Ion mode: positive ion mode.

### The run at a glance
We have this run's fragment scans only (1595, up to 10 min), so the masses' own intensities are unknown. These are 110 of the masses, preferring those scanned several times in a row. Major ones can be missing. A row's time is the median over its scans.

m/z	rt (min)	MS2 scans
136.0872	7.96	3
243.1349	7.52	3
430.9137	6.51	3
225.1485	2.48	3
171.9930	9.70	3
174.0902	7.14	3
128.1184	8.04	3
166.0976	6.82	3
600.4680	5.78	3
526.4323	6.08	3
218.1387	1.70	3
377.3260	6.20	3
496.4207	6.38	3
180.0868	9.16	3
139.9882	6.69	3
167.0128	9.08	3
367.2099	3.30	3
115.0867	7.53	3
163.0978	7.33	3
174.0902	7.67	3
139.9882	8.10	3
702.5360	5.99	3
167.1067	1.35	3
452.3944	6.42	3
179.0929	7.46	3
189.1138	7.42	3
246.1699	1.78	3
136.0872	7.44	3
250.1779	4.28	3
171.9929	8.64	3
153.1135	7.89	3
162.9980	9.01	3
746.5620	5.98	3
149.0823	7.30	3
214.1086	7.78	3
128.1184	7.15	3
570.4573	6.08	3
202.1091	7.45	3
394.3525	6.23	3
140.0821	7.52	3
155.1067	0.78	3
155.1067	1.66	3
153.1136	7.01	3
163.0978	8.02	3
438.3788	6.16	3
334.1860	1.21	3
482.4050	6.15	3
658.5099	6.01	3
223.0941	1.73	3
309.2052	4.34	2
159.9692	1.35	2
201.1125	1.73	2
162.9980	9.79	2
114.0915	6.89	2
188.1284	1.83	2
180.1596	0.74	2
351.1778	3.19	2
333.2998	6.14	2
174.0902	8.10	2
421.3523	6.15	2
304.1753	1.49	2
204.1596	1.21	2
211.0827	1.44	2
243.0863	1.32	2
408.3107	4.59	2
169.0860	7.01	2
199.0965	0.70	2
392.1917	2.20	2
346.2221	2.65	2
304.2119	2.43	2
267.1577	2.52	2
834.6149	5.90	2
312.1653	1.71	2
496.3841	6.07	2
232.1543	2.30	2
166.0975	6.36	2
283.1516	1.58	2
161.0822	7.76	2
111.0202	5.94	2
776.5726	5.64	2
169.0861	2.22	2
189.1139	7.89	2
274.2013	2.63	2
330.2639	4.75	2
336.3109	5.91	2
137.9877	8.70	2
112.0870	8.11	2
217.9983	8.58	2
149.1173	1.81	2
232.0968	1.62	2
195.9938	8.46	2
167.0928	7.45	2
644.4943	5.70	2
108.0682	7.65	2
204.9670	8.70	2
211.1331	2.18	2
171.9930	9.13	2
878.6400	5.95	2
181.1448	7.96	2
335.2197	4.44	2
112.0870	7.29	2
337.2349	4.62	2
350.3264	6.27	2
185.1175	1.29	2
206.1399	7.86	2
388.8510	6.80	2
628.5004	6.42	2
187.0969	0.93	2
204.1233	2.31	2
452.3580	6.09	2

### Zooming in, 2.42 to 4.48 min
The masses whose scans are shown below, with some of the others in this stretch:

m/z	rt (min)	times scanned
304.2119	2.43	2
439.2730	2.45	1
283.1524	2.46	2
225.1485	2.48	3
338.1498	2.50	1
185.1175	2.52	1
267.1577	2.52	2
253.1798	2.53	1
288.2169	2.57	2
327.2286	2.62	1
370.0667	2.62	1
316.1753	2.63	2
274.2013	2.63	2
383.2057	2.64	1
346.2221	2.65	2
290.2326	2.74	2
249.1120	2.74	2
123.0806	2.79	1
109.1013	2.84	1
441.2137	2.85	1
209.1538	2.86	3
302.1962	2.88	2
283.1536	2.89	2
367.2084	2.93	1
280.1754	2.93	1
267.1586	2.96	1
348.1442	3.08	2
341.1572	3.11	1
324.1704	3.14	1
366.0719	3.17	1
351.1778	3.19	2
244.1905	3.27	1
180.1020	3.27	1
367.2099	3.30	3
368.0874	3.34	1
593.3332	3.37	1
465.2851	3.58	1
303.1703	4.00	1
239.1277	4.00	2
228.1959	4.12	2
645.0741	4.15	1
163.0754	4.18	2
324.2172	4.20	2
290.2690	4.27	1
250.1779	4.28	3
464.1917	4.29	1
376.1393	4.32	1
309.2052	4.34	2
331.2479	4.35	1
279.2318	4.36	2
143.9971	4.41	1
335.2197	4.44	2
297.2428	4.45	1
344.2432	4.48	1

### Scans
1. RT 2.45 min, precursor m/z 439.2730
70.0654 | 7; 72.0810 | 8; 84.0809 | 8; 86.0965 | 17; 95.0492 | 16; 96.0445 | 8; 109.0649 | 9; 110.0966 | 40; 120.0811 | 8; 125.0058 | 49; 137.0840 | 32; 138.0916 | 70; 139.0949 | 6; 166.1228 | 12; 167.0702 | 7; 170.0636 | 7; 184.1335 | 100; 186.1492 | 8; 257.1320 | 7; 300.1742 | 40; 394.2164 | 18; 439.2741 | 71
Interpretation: Mass differences fit C2H7N to 394.2164. Small ions: 166.1228 C10H16NO+, 138.0916 C8H12NO+, 120.0811 C8H10N+, 110.0966 C7H12N+, 109.0649 C7H9O+, 96.0445 C5H6NO+, 95.0492 C6H7O+, 86.0965 C5H12N+, 84.0809 C5H10N+, 72.0810 C4H10N+, 70.0654 C4H8N+.

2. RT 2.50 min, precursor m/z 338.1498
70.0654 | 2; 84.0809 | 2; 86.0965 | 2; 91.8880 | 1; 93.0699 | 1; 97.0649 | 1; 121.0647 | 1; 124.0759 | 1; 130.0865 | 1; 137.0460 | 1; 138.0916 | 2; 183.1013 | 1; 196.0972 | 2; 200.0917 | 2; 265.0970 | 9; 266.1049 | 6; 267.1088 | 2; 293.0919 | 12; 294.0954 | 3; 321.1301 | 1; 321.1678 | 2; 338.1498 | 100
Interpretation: Tentatively Cc1ccc(-c2nc3ccc(C(=O)O)cn3c2CC(=O)N(C)C)cc1 or a related isomer (C19H19N3O3, [M+H]+). Confidence 0.51. Likely class: Azoles.
Peak formulas, by exact mass:
  70.0654: C4H8N+
  84.0809: C5H10N+
  86.0965: C5H12N+
  93.0699: C7H9+
  97.0649: C6H9O+
  121.0647: C8H9O+
  124.0759: C7H10NO+
  130.0865: C6H12NO2+
  138.0916: C8H12NO+
  183.1013: C10H15O3+ loss of C9H5N3
  196.0972: C10H14NO3+ loss of C9H6N2
  265.0970: C16H13N2O2+ loss of C3H7NO
  266.1049: C16H14N2O2+•
  293.0919: C17H13N2O3+ loss of C2H7N
  338.1498: C19H20N3O3+ precursor

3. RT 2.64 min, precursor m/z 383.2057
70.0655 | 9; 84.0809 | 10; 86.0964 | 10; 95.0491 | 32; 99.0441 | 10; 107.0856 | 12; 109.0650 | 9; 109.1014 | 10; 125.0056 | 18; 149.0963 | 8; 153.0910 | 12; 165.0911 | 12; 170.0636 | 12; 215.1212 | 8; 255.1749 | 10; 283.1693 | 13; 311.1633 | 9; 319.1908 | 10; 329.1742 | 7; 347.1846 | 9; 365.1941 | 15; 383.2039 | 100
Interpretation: Mass differences fit 2 H2O to 347.1846, 3 H2O to 329.1742, CH2O2 + H2O to 319.1908. Small ions: 149.0963 C10H13O+, 109.1014 C8H13+, 109.0650 C7H9O+, 107.0856 C8H11+, 99.0441 C5H7O2+, 95.0491 C6H7O+, 86.0964 C5H12N+, 84.0809 C5H10N+, 70.0655 C4H8N+.

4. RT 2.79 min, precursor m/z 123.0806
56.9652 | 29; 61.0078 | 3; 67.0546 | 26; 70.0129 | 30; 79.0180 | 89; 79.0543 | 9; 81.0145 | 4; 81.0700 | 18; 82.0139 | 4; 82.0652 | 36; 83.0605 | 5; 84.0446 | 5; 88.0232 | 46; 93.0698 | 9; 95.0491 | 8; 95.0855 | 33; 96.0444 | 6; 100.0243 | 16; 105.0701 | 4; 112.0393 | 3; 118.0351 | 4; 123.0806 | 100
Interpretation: C8H11O+; most likely C8H10O as [M+H]+. No structure assigned. Confidence 0.93.
Peak formulas, by exact mass:
  67.0546: C5H7+ loss of C3H4O
  79.0180: C5H3O+ loss of C3H8
  79.0543: C6H7+ loss of C2H4O
  81.0700: C6H9+ loss of C2H2O
  93.0698: C7H9+ loss of CH2O
  95.0491: C6H7O+ loss of C2H4
  95.0855: C7H11+ loss of CO
  105.0701: C8H9+ loss of H2O
  123.0806: C8H11O+ precursor

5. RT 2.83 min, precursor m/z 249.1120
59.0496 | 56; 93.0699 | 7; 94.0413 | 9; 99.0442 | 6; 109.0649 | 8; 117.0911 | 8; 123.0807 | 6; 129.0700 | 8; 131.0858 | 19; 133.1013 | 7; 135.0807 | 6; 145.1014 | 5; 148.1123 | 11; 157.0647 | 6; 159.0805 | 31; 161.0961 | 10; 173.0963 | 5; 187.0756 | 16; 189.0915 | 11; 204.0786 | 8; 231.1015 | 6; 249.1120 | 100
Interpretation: Composition C14H17O4+; not identified further. Confidence 1.00.
Peak formulas, by exact mass:
  59.0496: C3H7O+ loss of C11H10O3
  93.0699: C7H9+ loss of C7H8O4
  94.0413: C6H6O+•
  99.0442: C5H7O2+ loss of C9H10O2
  109.0649: C7H9O+ loss of C7H8O3
  117.0911: C6H13O2+ loss of C8H4O2
  123.0807: C8H11O+ loss of C6H6O3
  129.0700: C10H9+ loss of C4H8O4
  131.0858: C10H11+ loss of C4H6O4
  133.1013: C10H13+ loss of C4H4O4
  135.0807: C9H11O+ loss of C5H6O3
  145.1014: C11H13+ loss of C3H4O4
  157.0647: C11H9O+ loss of C3H8O3
  159.0805: C11H11O+ loss of C3H6O3
  161.0961: C11H13O+ loss of C3H4O3
  173.0963: C12H13O+ loss of C2H4O3
  187.0756: C12H11O2+ loss of C2H6O2
  189.0915: C12H13O2+ loss of C2H4O2
  204.0786: C12H12O3+•
  231.1015: C14H15O3+ loss of H2O
  249.1120: C14H17O4+ precursor

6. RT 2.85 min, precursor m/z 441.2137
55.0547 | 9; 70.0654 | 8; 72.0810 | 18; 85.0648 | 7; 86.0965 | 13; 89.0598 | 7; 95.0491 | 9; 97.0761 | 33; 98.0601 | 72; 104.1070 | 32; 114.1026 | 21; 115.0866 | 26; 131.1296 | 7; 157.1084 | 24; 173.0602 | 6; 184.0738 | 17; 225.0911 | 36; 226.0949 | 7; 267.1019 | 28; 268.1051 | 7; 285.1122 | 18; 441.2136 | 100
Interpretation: C23H29N4O5+; most likely C23H28N4O5 as [M+H]+. No structure assigned. Confidence 0.73.
Chance of each structure for C23H28N4O5 [M+H]+:
  N=C(N)NCCCCNC(=O)C1c2cc(CCC(=O)O)ccc2OC1c1ccc(O)cc1 (in silico): 0.13
  N=C(N)NCCCCNC(=O)C1C(c2ccc(O)cc2)C(C(=O)O)C1c1ccc(O)cc1 (in silico): 0.03
  none of these: 0.84
Peak formulas, by exact mass:
  55.0547: C4H7+
  70.0654: C4H8N+
  72.0810: C4H10N+
  85.0648: C5H9O+
  86.0965: C5H12N+
  95.0491: C6H7O+
  97.0761: C5H9N2+
  98.0601: C5H8NO+
  104.1070: C5H14NO+
  114.1026: C5H12N3+
  115.0866: C5H11N2O+
  131.1296: C5H15N4+
  157.1084: C6H13N4O+
  173.0602: C11H9O2+
  225.0911: C15H13O2+
  267.1019: C17H15O3+ loss of C6H14N4O2
  285.1122: C17H17O4+ loss of C6H12N4O
  441.2136: C23H29N4O5+ precursor

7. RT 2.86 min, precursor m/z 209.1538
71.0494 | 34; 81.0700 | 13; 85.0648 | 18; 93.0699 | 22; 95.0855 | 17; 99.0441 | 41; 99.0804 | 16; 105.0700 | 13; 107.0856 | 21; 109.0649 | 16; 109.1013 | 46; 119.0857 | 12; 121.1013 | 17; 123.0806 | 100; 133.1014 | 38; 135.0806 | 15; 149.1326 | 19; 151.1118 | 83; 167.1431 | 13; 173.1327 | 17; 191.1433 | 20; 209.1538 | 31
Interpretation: Composition C13H21O2+; not identified further. Confidence 1.00.
Peak formulas, by exact mass:
  71.0494: C4H7O+ loss of C9H14O
  81.0700: C6H9+ loss of C7H12O2
  85.0648: C5H9O+ loss of C8H12O
  93.0699: C7H9+ loss of C6H12O2
  95.0855: C7H11+ loss of C6H10O2
  99.0441: C5H7O2+ loss of C8H14
  99.0804: C6H11O+ loss of C7H10O
  105.0700: C8H9+ loss of C5H12O2
  107.0856: C8H11+ loss of C5H10O2
  109.0649: C7H9O+ loss of C6H12O
  109.1013: C8H13+ loss of C5H8O2
  119.0857: C9H11+ loss of C4H10O2
  121.1013: C9H13+ loss of C4H8O2
  123.0806: C8H11O+ loss of C5H10O
  133.1014: C10H13+ loss of C3H8O2
  135.0806: C9H11O+ loss of C4H10O
  149.1326: C11H17+ loss of C2H4O2
  151.1118: C10H15O+ loss of C3H6O
  167.1431: C11H19O+ loss of C2H2O
  173.1327: C13H17+ loss of 2 H2O
  191.1433: C13H19O+ loss of H2O
  209.1538: C13H21O2+ precursor

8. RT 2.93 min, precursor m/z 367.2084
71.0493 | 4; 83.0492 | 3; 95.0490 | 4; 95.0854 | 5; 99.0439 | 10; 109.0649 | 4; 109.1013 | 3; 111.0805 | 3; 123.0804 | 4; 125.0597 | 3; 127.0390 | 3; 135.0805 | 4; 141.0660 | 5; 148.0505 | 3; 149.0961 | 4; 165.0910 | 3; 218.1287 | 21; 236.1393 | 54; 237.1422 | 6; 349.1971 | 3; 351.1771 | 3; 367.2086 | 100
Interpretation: Tentative composition C18H32NaO6+. Confidence 0.63.
Peak formulas, by exact mass:
  71.0493: C4H7O+
  83.0492: C5H7O+
  95.0490: C6H7O+
  95.0854: C7H11+
  99.0439: C5H7O2+
  109.0649: C7H9O+
  109.1013: C8H13+
  111.0805: C7H11O+
  123.0804: C8H11O+
  125.0597: C7H9O2+
  127.0390: C6H7O3+
  135.0805: C9H11O+
  149.0961: C10H13O+
  165.0910: C10H13O2+
  351.1771: C17H28NaO6+ loss of CH4
  367.2086: C18H32NaO6+ precursor

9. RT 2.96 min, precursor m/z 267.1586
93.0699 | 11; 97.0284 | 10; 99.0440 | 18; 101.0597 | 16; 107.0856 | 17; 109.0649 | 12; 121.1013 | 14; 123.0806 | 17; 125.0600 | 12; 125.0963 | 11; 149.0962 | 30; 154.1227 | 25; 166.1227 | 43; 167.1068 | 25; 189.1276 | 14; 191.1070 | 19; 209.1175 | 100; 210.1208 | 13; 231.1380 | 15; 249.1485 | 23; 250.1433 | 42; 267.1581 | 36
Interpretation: Composition C15H23O4+; not identified further. Confidence 0.98.
Peak formulas, by exact mass:
  93.0699: C7H9+ loss of C8H14O4
  97.0284: C5H5O2+ loss of C10H18O2
  99.0440: C5H7O2+ loss of C10H16O2
  101.0597: C5H9O2+ loss of C10H14O2
  107.0856: C8H11+ loss of C7H12O4
  109.0649: C7H9O+ loss of C8H14O3
  121.1013: C9H13+ loss of C6H10O4
  123.0806: C8H11O+ loss of C7H12O3
  125.0600: C7H9O2+ loss of C8H14O2
  125.0963: C8H13O+ loss of C7H10O3
  149.0962: C10H13O+ loss of C5H10O3
  167.1068: C10H15O2+ loss of C5H8O2
  189.1276: C13H17O+ loss of C2H6O3
  191.1070: C12H15O2+ loss of C3H8O2
  209.1175: C12H17O3+ loss of C3H6O
  231.1380: C15H19O2+ loss of 2 H2O
  249.1485: C15H21O3+ loss of H2O
  267.1581: C15H23O4+ precursor

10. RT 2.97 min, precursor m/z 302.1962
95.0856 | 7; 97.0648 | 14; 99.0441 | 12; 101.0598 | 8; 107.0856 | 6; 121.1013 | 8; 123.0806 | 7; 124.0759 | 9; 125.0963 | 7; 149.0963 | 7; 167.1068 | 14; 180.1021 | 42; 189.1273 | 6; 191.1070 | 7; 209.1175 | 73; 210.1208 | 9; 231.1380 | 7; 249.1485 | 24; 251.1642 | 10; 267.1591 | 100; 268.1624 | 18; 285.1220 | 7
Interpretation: C15H28NO5+; most likely C15H24O5 as [M+NH4]+. No structure assigned. Confidence 0.98.
Peak formulas, by exact mass:
  95.0856: C7H11+
  97.0648: C6H9O+
  99.0441: C5H7O2+
  101.0598: C5H9O2+
  107.0856: C8H11+ loss of C7H17NO5
  121.1013: C9H13+ loss of C6H15NO5
  123.0806: C8H11O+ loss of C7H17NO4
  125.0963: C8H13O+ loss of C7H15NO4
  149.0963: C10H13O+
  167.1068: C10H15O2+ loss of C5H13NO3
  189.1273: C13H17O+
  191.1070: C12H15O2+
  209.1175: C12H17O3+
  231.1380: C15H19O2+
  249.1485: C15H21O3+ loss of 2 H2O + NH3
  267.1591: C15H23O4+ loss of H2O + NH3

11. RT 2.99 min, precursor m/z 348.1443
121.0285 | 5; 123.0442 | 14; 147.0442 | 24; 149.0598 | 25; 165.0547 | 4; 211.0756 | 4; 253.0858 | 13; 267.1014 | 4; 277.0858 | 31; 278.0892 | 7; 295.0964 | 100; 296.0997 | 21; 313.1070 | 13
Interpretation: C18H22NO6+; most likely C18H18O6 as [M+NH4]+. No structure assigned. Confidence 0.95.
Chance of each structure for C18H18O6 [M+NH4]+:
  O=C(O)CCc1ccc(Oc2cc(CCC(=O)O)ccc2O)cc1: 0.09
  O=C(O)CCc1ccc(O)c(-c2cc(CCC(=O)O)ccc2O)c1: 0.08
  O=C(O)CC(c1cccc(O)c1)C(CC(=O)O)c1cccc(O)c1 (in silico): 0.03
  none of these: 0.80
Peak formulas, by exact mass:
  121.0285: C7H5O2+
  123.0442: C7H7O2+
  147.0442: C9H7O2+
  149.0598: C9H9O2+ loss of C9H13NO4
  253.0858: C16H13O3+
  267.1014: C17H15O3+
  277.0858: C18H13O3+
  295.0964: C18H15O4+ loss of 2 H2O + NH3
  313.1070: C18H17O5+ loss of H2O + NH3

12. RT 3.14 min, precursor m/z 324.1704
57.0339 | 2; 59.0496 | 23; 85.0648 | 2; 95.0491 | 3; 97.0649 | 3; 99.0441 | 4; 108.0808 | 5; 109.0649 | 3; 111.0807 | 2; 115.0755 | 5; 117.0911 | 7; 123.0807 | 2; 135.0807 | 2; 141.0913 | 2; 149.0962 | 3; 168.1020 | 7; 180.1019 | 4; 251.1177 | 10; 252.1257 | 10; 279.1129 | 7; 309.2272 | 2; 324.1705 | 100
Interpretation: C19H22N3O2+; most likely C19H21N3O2 as [M+H]+. No structure assigned. Confidence 0.91. Likely class: Azoles. A better scan would help confirm this.
Chance of each structure for C19H21N3O2 [M+H]+:
  COc1ccc(-c2nc3ccc(C)cn3c2CC(=O)N(C)C)cc1: 0.17
  Cc1ccc(-c2[nH]c3cc(=O)c(C)cn3c2CC(=O)N(C)C)cc1: 0.04
  none of these: 0.79
Peak formulas, by exact mass:
  57.0339: C3H5O+
  59.0496: C3H7O+
  85.0648: C5H9O+
  95.0491: C6H7O+
  97.0649: C6H9O+
  99.0441: C5H7O2+
  108.0808: C7H10N+
  109.0649: C7H9O+
  111.0807: C7H11O+
  115.0755: C6H11O2+
  117.0911: C6H13O2+
  123.0807: C8H11O+
  135.0807: C9H11O+ loss of C10H11N3O
  141.0913: C8H13O2+ loss of C11H9N3
  149.0962: C10H13O+ loss of C9H9N3O
  168.1020: C9H14NO2+ loss of C10H8N2
  180.1019: C10H14NO2+ loss of C9H8N2
  251.1177: C16H15N2O+ loss of C3H7NO
  252.1257: C16H16N2O+•
  279.1129: C17H15N2O2+ loss of C2H7N
  324.1705: C19H22N3O2+ precursor

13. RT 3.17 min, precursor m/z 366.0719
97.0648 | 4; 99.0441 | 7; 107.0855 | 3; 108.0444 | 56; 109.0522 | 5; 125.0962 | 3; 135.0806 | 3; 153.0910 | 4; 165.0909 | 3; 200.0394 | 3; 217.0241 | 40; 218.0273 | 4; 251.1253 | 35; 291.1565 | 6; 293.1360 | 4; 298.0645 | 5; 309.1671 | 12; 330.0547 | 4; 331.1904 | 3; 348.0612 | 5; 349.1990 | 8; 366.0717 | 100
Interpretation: Tentative composition C16H14F2N3O3S+. Confidence 0.59.
Peak formulas, by exact mass:
  97.0648: C6H9O+
  99.0441: C5H7O2+
  107.0855: C8H11+
  108.0444: C6H6NO+
  135.0806: C9H11O+
  165.0909: C10H13O2+
  298.0645: C15H12N3O2S+ loss of CH2F2O
  348.0612: C16H12F2N3O2S+ loss of H2O
  366.0717: C16H14F2N3O3S+ precursor

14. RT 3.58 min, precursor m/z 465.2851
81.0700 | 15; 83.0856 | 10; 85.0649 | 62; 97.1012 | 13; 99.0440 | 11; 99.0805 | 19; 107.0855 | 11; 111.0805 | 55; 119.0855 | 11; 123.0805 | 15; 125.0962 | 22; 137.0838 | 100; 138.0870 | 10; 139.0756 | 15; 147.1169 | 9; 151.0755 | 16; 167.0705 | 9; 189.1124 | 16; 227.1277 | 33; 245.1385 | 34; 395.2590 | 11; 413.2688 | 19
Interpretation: Tentative composition C26H41O7+. Confidence 0.57.
Chance of each structure for C26H40O7 [M+H]+:
  19-(alpha-glucopyranosyloxy)isopimara-7,15-dien-3-one, C=CC1(C)CCC2C(=CCC3C(C)(COC4OC(CO)C(O)C(O)C4O)C(=O)CCC23C)C1: 0.14
  none of these: 0.86
Peak formulas, by exact mass:
  81.0700: C6H9+
  83.0856: C6H11+
  85.0649: C5H9O+
  97.1012: C7H13+
  99.0440: C5H7O2+
  99.0805: C6H11O+
  107.0855: C8H11+
  111.0805: C7H11O+
  119.0855: C9H11+
  123.0805: C8H11O+
  125.0962: C8H13O+
  139.0756: C8H11O2+
  147.1169: C11H15+
  151.0755: C9H11O2+
  167.0705: C9H11O3+
  189.1124: C9H17O4+
  227.1277: C12H19O4+
  245.1385: C12H21O5+

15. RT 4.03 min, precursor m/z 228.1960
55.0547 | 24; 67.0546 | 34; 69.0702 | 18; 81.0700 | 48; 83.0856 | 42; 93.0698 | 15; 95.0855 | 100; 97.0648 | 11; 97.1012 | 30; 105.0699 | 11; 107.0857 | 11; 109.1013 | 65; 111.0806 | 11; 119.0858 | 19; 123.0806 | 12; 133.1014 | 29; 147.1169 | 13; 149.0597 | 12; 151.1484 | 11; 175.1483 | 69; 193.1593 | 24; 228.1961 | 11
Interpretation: Composition C13H26NO2+; not identified further. Confidence 1.00.
Peak formulas, by exact mass:
  55.0547: C4H7+ loss of C9H19NO2
  67.0546: C5H7+ loss of C8H19NO2
  69.0702: C5H9+ loss of C8H17NO2
  81.0700: C6H9+ loss of C7H17NO2
  83.0856: C6H11+ loss of C7H15NO2
  93.0698: C7H9+
  95.0855: C7H11+ loss of C6H15NO2
  97.0648: C6H9O+ loss of C7H17NO
  97.1012: C7H13+ loss of C6H13NO2
  105.0699: C8H9+
  107.0857: C8H11+
  109.1013: C8H13+ loss of C5H13NO2
  111.0806: C7H11O+ loss of C6H15NO
  119.0858: C9H11+
  123.0806: C8H11O+
  133.1014: C10H13+
  147.1169: C11H15+
  151.1484: C11H19+ loss of C2H7NO2
  175.1483: C13H19+ loss of 2 H2O + NH3
  193.1593: C13H21O+ loss of H2O + NH3
  228.1961: C13H26NO2+ precursor

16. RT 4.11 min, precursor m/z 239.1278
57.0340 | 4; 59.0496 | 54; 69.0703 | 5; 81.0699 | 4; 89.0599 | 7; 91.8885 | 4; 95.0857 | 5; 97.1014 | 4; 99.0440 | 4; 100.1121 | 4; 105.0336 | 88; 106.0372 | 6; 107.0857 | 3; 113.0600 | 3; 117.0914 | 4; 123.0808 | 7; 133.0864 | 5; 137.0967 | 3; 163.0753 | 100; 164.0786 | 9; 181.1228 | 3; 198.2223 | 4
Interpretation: C13H19O4+; most likely C13H18O4 as [M+H]+. No structure assigned. Confidence 0.96.
Chance of each structure for C13H18O4 [M+H]+:
  1-(2-hydroxypropoxy)propan-2-yl benzoate, CC(O)COCC(C)OC(=O)c1ccccc1: 0.10
  none of these: 0.90
Peak formulas, by exact mass:
  59.0496: C3H7O+ loss of C10H12O3
  69.0703: C5H9+ loss of C8H10O4
  89.0599: C4H9O2+ loss of C9H10O2
  95.0857: C7H11+ loss of C6H8O4
  97.1014: C7H13+ loss of C6H6O4
  105.0336: C7H5O+ loss of C6H14O3
  123.0808: C8H11O+ loss of C5H8O3
  133.0864: C6H13O3+ loss of C7H6O
  163.0753: C10H11O2+ loss of C3H8O2

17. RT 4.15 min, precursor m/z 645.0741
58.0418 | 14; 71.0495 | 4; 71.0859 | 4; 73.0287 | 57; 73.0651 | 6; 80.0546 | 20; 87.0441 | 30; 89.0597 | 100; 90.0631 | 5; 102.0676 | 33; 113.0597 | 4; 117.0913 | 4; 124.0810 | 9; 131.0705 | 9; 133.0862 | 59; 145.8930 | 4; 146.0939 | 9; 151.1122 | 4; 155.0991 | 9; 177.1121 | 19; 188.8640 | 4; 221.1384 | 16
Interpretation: Formula candidates: C28H21O18+ 0.45. Small ions: 133.0862 C6H13O3+, 131.0705 C6H11O3+, 89.0597 C4H9O2+, 87.0441 C4H7O2+, 73.0651 C4H9O+, 73.0287 C3H5O2+.

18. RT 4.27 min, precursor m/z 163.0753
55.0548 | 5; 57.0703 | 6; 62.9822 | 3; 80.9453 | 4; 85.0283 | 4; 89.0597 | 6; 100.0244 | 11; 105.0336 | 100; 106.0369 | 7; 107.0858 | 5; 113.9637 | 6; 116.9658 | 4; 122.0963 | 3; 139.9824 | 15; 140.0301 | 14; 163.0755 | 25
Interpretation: Composition C10H11O2+; not identified further. Confidence 0.98.
Peak formulas, by exact mass:
  55.0548: C4H7+ loss of C6H4O2
  105.0336: C7H5O+ loss of C3H6O
  107.0858: C8H11+ loss of C2O2
  163.0755: C10H11O2+ precursor

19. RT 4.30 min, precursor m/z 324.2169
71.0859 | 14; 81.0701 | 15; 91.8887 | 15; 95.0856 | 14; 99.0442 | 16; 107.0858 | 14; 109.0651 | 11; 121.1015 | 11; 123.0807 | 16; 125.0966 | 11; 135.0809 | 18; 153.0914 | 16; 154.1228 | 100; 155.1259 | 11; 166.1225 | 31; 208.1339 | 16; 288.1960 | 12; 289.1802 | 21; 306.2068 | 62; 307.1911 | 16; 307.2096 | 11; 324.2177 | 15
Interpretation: Composition C18H30NO4+; not identified further. Confidence 1.00.
Peak formulas, by exact mass:
  71.0859: C5H11+
  81.0701: C6H9+
  95.0856: C7H11+
  99.0442: C5H7O2+
  107.0858: C8H11+
  109.0651: C7H9O+
  121.1015: C9H13+
  123.0807: C8H11O+
  125.0966: C8H13O+ loss of C10H17NO3
  135.0809: C9H11O+ loss of C9H19NO3
  153.0914: C9H13O2+ loss of C9H17NO2
  154.1228: C9H16NO+ loss of C9H14O3
  166.1225: C10H16NO+ loss of C8H14O3
  208.1339: C12H18NO2+ loss of C6H12O2
  288.1960: C18H26NO2+ loss of 2 H2O
  289.1802: C18H25O3+ loss of H2O + NH3
  306.2068: C18H28NO3+ loss of H2O
  307.1911: C18H27O4+ loss of NH3
  324.2177: C18H30NO4+ precursor

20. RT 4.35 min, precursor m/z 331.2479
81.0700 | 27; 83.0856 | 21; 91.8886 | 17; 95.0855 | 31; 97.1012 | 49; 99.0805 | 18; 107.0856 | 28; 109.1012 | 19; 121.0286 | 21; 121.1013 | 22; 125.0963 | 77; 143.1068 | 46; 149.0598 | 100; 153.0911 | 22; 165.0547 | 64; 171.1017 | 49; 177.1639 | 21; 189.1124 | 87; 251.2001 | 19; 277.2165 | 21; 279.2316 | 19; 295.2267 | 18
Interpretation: C18H35O5+; most likely C18H34O5 as [M+H]+. No structure assigned. Confidence 0.96.
Peak formulas, by exact mass:
  81.0700: C6H9+
  83.0856: C6H11+
  95.0855: C7H11+
  97.1012: C7H13+
  99.0805: C6H11O+
  107.0856: C8H11+
  109.1012: C8H13+
  121.0286: C7H5O2+
  121.1013: C9H13+
  125.0963: C8H13O+
  143.1068: C8H15O2+ loss of C10H20O3
  149.0598: C9H9O2+
  153.0911: C9H13O2+
  171.1017: C9H15O3+ loss of C9H20O2
  177.1639: C13H21+
  189.1124: C9H17O4+ loss of C9H18O
  251.2001: C16H27O2+
  277.2165: C18H29O2+ loss of 3 H2O
  295.2267: C18H31O3+ loss of 2 H2O

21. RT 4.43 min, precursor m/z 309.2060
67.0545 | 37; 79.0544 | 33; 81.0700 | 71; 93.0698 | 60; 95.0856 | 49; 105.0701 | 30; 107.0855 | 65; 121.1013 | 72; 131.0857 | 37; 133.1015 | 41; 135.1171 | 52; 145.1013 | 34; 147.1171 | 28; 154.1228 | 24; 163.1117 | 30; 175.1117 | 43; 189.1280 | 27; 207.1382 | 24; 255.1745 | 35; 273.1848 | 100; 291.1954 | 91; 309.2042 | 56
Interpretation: Mass differences fit H2O to 291.1954, 2 H2O to 273.1848, 3 H2O to 255.1745. Small ions: 163.1117 C11H15O+, 147.1171 C11H15+, 145.1013 C11H13+, 135.1171 C10H15+, 133.1015 C10H13+, 131.0857 C10H11+, 121.1013 C9H13+, 107.0855 C8H11+, 105.0701 C8H9+, 95.0856 C7H11+, 93.0698 C7H9+, 81.0700 C6H9+, 79.0544 C6H7+, 67.0545 C5H7+.

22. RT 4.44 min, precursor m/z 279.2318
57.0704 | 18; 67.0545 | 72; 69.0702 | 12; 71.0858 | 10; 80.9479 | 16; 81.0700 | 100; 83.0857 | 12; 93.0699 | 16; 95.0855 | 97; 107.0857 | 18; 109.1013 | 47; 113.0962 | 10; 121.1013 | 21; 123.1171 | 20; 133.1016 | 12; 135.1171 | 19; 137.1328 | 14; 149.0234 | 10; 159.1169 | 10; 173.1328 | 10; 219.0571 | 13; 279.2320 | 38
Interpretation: Composition C18H31O2+; not identified further. Confidence 1.00. Likely class: Fatty Acyls.
Peak formulas, by exact mass:
  57.0704: C4H9+
  67.0545: C5H7+
  69.0702: C5H9+
  71.0858: C5H11+
  81.0700: C6H9+ loss of C12H22O2
  83.0857: C6H11+ loss of C12H20O2
  93.0699: C7H9+ loss of C11H22O2
  95.0855: C7H11+ loss of C11H20O2
  107.0857: C8H11+ loss of C10H20O2
  109.1013: C8H13+ loss of C10H18O2
  113.0962: C7H13O+ loss of C11H18O
  121.1013: C9H13+ loss of C9H18O2
  123.1171: C9H15+ loss of C9H16O2
  133.1016: C10H13+ loss of C8H18O2
  135.1171: C10H15+ loss of C8H16O2
  137.1328: C10H17+ loss of C8H14O2
  279.2320: C18H31O2+ precursor

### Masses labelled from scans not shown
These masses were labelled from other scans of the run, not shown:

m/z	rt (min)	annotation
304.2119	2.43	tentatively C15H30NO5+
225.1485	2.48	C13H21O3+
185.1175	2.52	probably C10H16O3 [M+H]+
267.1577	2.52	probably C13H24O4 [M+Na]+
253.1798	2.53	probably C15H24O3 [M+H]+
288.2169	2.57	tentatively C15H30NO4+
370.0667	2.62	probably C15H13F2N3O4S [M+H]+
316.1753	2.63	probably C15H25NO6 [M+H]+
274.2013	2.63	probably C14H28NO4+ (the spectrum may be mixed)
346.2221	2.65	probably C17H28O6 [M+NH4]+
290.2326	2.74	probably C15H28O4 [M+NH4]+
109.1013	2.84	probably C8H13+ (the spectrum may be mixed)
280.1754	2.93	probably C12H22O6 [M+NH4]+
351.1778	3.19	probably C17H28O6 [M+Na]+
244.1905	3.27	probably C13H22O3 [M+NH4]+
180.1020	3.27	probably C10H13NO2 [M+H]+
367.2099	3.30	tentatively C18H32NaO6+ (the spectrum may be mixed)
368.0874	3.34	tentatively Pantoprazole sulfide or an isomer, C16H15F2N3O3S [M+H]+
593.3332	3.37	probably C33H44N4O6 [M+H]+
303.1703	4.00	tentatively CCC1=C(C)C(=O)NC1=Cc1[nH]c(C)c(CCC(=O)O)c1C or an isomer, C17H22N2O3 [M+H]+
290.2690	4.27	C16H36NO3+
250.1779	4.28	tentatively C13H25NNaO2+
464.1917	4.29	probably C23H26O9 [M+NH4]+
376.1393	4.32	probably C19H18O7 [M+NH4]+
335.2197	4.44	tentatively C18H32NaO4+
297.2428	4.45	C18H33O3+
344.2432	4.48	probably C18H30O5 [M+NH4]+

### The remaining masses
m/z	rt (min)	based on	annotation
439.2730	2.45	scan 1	no label
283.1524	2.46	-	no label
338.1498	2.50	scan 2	tentatively Cc1ccc(-c2nc3ccc(C(=O)O)cn3c2CC(=O)N(C)C)cc1 or an isomer, C19H19N3O3 [M+H]+
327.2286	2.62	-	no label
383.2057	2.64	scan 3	no label
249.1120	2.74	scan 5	C14H17O4+
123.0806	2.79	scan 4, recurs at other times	probably C8H10O [M+H]+ (perhaps background, or a peak's tail)
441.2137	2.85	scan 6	probably C23H28N4O5 [M+H]+
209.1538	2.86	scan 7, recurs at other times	C13H21O2+ (perhaps background, or a peak's tail)
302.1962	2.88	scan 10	probably C15H24O5 [M+NH4]+
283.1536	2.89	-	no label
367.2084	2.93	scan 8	tentatively C18H32NaO6+
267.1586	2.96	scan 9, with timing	probably [M+H-H2O]+ of the molecule that gives 302.1962 (C15H24O5)
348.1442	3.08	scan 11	probably C18H18O6 [M+NH4]+
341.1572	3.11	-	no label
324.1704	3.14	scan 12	probably C19H21N3O2 [M+H]+
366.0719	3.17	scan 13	tentatively C16H14F2N3O3S+
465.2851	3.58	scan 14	tentatively C26H41O7+
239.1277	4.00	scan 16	probably C13H18O4 [M+H]+
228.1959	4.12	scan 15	C13H26NO2+
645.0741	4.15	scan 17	no label
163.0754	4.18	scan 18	C10H11O2+
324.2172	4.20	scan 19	C18H30NO4+
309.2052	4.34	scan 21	no label
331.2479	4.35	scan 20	probably C18H34O5 [M+H]+
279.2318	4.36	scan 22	C18H31O2+
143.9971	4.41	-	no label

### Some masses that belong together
- At 2.88 min, 2 masses probably come from one molecule, C15H24O5: 302.1962 [M+NH4]+ and 267.1586 [M+H-H2O]+.